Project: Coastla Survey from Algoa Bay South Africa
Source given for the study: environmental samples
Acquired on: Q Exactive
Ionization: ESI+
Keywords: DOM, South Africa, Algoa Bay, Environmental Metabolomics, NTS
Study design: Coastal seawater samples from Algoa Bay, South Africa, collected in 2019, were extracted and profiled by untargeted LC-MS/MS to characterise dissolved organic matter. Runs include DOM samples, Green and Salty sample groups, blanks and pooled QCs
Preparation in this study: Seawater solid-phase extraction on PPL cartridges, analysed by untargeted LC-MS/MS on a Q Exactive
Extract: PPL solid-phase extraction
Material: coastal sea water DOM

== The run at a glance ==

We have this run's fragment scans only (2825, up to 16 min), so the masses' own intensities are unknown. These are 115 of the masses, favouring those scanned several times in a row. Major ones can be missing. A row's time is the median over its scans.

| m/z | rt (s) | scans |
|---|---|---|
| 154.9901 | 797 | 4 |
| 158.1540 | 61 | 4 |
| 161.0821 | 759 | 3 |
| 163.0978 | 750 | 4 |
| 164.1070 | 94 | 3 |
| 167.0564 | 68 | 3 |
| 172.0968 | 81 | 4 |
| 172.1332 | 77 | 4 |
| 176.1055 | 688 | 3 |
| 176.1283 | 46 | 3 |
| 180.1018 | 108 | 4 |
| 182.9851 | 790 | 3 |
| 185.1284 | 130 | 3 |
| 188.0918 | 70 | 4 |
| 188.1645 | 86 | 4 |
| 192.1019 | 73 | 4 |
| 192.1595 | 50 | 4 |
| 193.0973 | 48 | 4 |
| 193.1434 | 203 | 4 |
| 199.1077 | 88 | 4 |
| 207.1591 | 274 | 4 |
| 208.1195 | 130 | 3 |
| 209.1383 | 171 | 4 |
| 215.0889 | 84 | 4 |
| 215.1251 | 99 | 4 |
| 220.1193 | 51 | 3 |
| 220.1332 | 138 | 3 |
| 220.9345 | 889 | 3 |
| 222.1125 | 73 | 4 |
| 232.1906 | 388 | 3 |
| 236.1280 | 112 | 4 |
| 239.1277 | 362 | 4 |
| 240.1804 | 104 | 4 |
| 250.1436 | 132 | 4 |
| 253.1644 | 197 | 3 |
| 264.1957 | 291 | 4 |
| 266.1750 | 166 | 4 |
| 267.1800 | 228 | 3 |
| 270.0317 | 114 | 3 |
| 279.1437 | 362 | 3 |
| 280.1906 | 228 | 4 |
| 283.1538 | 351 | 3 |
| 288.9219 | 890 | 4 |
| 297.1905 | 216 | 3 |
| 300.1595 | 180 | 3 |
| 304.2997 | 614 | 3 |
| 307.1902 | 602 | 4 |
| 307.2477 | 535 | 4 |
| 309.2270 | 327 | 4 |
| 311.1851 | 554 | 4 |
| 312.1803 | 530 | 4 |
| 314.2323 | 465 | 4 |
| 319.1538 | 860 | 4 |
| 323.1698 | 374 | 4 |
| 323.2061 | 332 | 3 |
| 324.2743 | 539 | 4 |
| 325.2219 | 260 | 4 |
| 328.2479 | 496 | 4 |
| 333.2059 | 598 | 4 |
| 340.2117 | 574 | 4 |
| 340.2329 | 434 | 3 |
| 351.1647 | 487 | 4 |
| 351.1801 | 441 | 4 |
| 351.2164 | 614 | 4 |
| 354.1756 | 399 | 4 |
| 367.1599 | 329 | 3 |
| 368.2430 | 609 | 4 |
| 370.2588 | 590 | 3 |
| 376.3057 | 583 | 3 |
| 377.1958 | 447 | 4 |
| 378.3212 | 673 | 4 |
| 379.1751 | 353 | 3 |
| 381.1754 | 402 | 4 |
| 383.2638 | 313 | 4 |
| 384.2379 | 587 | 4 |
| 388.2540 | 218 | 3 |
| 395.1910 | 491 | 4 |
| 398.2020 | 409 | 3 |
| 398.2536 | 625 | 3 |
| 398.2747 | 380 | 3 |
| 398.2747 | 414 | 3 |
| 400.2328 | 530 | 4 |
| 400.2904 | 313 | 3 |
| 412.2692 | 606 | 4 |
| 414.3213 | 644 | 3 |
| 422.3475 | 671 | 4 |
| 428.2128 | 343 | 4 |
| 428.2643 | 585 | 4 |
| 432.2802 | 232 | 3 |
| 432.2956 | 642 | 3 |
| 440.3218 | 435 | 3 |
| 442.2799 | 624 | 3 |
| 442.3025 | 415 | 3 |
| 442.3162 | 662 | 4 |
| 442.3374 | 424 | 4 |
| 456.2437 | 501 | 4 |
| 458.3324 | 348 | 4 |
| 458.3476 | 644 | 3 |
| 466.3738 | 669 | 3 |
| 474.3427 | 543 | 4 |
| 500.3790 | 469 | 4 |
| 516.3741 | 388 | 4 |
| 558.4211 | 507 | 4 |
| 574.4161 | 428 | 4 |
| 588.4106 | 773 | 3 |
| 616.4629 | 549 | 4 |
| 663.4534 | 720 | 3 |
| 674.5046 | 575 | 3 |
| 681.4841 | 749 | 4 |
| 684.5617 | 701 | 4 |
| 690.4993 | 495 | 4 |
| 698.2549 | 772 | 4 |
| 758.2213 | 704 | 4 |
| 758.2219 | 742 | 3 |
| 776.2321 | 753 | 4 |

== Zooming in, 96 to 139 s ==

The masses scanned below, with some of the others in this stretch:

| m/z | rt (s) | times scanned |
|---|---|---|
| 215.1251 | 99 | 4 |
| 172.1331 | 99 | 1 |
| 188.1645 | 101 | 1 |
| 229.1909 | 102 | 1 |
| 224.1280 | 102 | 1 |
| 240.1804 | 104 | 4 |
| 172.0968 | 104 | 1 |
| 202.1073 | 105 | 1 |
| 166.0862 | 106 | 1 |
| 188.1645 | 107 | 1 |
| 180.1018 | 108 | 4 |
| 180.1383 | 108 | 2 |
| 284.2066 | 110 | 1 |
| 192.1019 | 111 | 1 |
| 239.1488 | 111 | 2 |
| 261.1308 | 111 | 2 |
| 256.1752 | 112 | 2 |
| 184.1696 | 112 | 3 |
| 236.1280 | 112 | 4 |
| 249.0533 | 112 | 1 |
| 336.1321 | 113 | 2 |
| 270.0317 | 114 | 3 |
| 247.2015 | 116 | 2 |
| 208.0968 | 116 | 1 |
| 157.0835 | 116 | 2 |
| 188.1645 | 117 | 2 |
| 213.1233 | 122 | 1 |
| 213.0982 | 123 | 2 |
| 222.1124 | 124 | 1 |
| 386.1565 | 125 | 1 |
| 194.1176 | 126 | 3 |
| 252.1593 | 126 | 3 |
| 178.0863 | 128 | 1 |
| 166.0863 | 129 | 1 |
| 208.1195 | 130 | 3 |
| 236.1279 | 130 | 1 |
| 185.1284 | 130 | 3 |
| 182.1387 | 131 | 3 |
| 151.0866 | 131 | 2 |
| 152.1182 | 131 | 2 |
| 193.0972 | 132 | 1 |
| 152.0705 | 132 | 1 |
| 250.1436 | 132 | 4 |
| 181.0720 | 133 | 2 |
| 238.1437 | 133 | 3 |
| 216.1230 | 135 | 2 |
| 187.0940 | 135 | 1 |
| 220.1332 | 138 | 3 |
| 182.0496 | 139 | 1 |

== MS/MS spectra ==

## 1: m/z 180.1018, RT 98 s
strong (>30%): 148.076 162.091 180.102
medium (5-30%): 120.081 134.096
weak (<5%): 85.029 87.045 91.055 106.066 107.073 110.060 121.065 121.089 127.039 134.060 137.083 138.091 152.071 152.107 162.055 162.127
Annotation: Fragment formulas: 162.091 C10H12NO+, 148.076 C9H10NO+, 134.096 C9H12N+. Ion C10H14NO2+, likely [M+H]+ of C10H13NO2; structure open. Estimated probability 0.77.

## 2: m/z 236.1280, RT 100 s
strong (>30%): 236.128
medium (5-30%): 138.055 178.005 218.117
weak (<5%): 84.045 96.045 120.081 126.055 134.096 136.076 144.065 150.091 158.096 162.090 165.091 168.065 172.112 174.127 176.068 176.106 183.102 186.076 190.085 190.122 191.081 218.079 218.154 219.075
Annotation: The ion is C13H18NO3+. Estimated probability 0.99.

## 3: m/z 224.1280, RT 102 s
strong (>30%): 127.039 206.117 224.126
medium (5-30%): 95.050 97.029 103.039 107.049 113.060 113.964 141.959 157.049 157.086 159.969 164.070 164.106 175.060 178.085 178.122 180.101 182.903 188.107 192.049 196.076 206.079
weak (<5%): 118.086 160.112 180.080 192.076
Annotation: Peaks explained: 206.117 C12H16NO2+, 188.107 C12H14NO+, 157.086 C8H13O3+, 127.039 C6H7O3+, 113.060 C6H9O2+, 95.050 C6H7O+. The ion is C12H18NO3+. Estimated probability 0.95.

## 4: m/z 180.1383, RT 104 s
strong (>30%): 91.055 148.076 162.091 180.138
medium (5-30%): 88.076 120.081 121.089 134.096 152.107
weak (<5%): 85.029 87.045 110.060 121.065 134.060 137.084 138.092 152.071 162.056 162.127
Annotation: Assigned product ions: 134.096 C9H12N+, 120.081 C8H10N+, 91.055 C7H7+. The ion is C11H18NO+. Estimated probability 0.99.

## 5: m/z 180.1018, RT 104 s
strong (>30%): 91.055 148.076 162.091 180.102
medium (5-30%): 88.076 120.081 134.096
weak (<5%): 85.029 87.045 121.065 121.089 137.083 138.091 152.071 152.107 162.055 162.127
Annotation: Ion C10H14NO2+, likely [M+H]+ of C10H13NO2; structure open. Estimated probability 0.88.

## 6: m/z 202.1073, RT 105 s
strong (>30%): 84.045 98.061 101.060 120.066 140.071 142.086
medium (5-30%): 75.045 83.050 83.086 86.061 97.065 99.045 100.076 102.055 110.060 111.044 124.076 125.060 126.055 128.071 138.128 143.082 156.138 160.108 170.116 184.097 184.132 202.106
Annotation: Assigned product ions: 140.071 C7H10NO2+, 101.060 C5H9O2+, 98.061 C5H8NO+. The ion is C9H16NO4+. Estimated probability 0.99.

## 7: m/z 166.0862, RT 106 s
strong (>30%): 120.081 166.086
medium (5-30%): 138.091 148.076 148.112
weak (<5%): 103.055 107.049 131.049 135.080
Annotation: Assigned ions: 148.076 C9H10NO+, 138.091 C8H12NO+, 120.081 C8H10N+, 107.049 C7H7O+, 103.055 C8H7+. The ion is C9H12NO2+. Estimated probability 1.00. Likely class: Carboxylic acids and derivatives.

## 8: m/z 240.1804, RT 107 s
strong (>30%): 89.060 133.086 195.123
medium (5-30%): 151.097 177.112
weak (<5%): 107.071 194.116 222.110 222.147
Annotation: Ion C10H26NO5+, likely [M+NH4]+ of C10H22O5; structure open. Estimated probability 0.94. Likely class: Organooxygen compounds.
Possible structures for C10H22O5 [M+NH4]+ (probability): 3,6,9,12-Tetraoxatetradecan-1-ol, CCOCCOCCOCCOCCO (0.43); not listed (0.57)

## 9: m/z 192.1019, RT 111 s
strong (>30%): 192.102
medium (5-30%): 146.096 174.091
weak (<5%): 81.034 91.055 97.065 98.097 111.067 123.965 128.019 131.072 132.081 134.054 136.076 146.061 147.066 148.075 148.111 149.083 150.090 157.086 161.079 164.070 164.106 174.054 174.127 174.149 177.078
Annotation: The ion is C11H14NO2+. Estimated probability 0.96.

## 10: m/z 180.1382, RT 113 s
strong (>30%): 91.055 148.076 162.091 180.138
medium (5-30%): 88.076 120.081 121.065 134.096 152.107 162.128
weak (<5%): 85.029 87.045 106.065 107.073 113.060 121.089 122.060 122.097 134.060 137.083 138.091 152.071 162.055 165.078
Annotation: Neutral losses: H2O to 162.128, C2H6O to 134.096. The ion is C11H18NO+.

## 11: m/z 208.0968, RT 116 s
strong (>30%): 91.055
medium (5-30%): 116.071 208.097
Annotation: Assigned product ions: 116.071 C5H10NO2+, 91.055 C7H7+. Ion C11H14NO3+, likely [M+H]+ of C11H13NO3; structure open. Estimated probability 0.77.
Possible structures for C11H13NO3 [M+H]+ (probability): phenylacetylalanine, CC(NC(=O)Cc1ccccc1)C(=O)O (0.28); not listed (0.72)

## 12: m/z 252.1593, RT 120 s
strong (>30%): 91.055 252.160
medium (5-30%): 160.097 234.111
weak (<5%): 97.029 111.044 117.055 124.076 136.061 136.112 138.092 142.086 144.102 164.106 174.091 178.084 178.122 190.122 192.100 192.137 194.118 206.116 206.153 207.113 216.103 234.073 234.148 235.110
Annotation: The ion is C14H22NO3+. Estimated probability 1.00.

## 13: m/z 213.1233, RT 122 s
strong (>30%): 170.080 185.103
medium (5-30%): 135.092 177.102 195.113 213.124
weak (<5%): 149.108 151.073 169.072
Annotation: The ion is C10H17N2O3+. Another ion of the same compound would help confirm this.

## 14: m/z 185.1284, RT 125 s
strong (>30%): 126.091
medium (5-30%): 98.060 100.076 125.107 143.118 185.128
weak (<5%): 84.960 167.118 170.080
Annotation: Fragments: 143.118 C7H15N2O+, 126.091 C7H12NO+, 125.107 C7H13N2+. The ion is C9H17N2O2+. Estimated probability 1.00. Likely class: Pyrrolidines.

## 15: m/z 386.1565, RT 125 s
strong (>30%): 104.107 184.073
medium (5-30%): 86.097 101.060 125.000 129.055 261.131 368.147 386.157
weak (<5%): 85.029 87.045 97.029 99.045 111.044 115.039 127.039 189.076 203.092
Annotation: A weak lead: LPC 6:1;O2, C14H28NO9P, [M+H]+. Estimated probability 0.71.

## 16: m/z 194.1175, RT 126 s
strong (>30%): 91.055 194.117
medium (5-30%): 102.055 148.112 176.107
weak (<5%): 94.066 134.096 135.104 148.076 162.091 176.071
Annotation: Assigned ions: 176.107 C11H14NO+, 102.055 C4H8NO2+, 91.055 C7H7+. The ion is C11H16NO2+. Estimated probability 0.99.

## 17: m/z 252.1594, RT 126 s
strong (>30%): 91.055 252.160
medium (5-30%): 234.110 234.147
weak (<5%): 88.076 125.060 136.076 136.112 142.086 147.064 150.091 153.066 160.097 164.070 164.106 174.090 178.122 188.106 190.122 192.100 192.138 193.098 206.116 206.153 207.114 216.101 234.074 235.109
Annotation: Ion C14H22NO3+, likely [M+H]+ of C14H21NO3; structure open. This scan alone may not settle the call. Estimated probability 0.73.

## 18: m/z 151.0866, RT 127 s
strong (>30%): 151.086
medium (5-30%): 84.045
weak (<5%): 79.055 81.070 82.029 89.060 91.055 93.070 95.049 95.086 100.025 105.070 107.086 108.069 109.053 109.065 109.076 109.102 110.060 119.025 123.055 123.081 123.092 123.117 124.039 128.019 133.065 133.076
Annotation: The ion is C8H11N2O+. Estimated probability 0.99.

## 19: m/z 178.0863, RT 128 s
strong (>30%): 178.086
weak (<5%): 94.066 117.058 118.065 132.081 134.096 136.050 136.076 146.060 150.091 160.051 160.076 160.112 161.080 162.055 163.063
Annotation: The ion is C10H12NO2+. Estimated probability 1.00.

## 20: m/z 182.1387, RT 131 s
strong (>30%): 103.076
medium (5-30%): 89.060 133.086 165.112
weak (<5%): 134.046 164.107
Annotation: Neutral losses: NH3 to 165.112. [M+NH4]+ of C7H16O4, probably Triethylene glycol monomethyl ether, COCCOCCOCCO. Estimated probability 0.80. Likely class: Organooxygen compounds.
Possible structures for C7H16O4 [M+NH4]+ (probability): Triethylene glycol monomethyl ether, COCCOCCOCCO (0.80); not listed (0.20)

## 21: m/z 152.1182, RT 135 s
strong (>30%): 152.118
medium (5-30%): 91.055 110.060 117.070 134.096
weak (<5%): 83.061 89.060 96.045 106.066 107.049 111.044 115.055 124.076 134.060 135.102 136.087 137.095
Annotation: Small ions: 91.055 C7H7+.

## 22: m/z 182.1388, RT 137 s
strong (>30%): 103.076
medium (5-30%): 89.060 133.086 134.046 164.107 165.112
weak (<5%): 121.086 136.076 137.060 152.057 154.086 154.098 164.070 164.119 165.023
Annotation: Neutral losses: NH3 to 165.112. [M+NH4]+ of C7H16O4, probably Triethylene glycol monomethyl ether, COCCOCCOCCO. Estimated probability 0.79.
Possible structures for C7H16O4 [M+NH4]+ (probability): Triethylene glycol monomethyl ether, COCCOCCOCCO (0.79); not listed (0.21)

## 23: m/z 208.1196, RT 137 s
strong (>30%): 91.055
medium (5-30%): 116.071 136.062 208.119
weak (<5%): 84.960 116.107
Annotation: Small ions: 136.062 C5H6N5+. Ranked ion formulas (unconfirmed): C9H14N5O+, score 0.64.

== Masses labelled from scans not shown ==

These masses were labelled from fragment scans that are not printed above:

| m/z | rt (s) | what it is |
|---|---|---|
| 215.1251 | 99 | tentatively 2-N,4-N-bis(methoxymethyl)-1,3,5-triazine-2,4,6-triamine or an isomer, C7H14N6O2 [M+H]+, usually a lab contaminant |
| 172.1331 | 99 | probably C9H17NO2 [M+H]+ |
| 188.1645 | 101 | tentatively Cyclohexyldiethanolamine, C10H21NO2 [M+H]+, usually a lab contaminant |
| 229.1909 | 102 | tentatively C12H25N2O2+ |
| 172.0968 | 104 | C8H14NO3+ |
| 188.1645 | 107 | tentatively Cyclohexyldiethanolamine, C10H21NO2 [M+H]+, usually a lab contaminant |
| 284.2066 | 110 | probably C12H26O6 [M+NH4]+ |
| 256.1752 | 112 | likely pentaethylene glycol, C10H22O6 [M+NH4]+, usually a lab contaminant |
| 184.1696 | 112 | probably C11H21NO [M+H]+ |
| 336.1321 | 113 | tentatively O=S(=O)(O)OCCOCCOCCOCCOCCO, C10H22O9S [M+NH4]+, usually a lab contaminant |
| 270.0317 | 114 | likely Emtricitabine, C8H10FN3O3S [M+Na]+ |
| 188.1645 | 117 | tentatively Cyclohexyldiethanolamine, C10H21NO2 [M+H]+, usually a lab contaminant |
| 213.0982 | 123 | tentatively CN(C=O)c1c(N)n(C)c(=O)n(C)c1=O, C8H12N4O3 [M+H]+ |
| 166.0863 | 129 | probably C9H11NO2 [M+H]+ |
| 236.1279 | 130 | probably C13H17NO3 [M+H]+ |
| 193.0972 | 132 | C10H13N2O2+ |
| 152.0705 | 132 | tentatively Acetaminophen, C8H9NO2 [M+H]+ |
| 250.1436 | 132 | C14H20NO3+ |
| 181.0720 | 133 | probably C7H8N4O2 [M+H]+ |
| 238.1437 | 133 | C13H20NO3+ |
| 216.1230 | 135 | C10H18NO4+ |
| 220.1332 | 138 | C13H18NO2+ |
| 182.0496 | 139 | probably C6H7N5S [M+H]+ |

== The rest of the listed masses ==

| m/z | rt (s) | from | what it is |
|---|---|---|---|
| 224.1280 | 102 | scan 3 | C12H18NO3+ |
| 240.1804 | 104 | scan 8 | probably C10H22O5 [M+NH4]+ |
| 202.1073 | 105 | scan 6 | C9H16NO4+ |
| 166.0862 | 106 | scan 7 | C9H12NO2+ |
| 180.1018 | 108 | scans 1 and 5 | probably C10H13NO2 [M+H]+ |
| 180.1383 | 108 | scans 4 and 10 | C11H18NO+ |
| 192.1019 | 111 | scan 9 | C11H14NO2+ |
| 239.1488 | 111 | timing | probably [M+H]+ of the molecule that gives 256.1752 (likely pentaethylene glycol), usually a lab contaminant |
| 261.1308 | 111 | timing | probably [M+Na]+ of the molecule that gives 256.1752 (likely pentaethylene glycol), usually a lab contaminant |
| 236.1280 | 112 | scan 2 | C13H18NO3+ |
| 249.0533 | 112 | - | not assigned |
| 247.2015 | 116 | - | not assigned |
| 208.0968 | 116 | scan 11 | probably C11H13NO3 [M+H]+ |
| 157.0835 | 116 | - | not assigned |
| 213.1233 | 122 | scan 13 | probably C10H17N2O3+ |
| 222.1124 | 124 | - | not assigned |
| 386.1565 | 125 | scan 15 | tentatively LPC 6:1;O2, C14H28NO9P [M+H]+ |
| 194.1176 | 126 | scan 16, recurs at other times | C11H16NO2+ (perhaps background, or a peak's tail) |
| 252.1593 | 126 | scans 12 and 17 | probably C14H21NO3 [M+H]+ |
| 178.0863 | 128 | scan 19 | C10H12NO2+ |
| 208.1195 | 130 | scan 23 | not assigned |
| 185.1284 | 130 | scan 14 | C9H17N2O2+ |
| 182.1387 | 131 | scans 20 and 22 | likely Triethylene glycol monomethyl ether, C7H16O4 [M+NH4]+, usually a lab contaminant |
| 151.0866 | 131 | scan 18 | C8H11N2O+ |
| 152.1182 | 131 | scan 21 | not assigned |
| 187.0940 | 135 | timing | probably [M+Na]+ of the molecule that gives 182.1387 (likely Triethylene glycol monomethyl ether), usually a lab contaminant |

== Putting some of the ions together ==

- At 112 s, 3 masses probably come from one molecule, likely pentaethylene glycol (C10H22O6), usually a lab contaminant: 256.1752 [M+NH4]+, 239.1488 [M+H]+ and 261.1308 [M+Na]+.
- At 131 s, 2 masses probably come from one molecule, likely Triethylene glycol monomethyl ether (C7H16O4), usually a lab contaminant: 182.1387 [M+NH4]+ and 187.0940 [M+Na]+.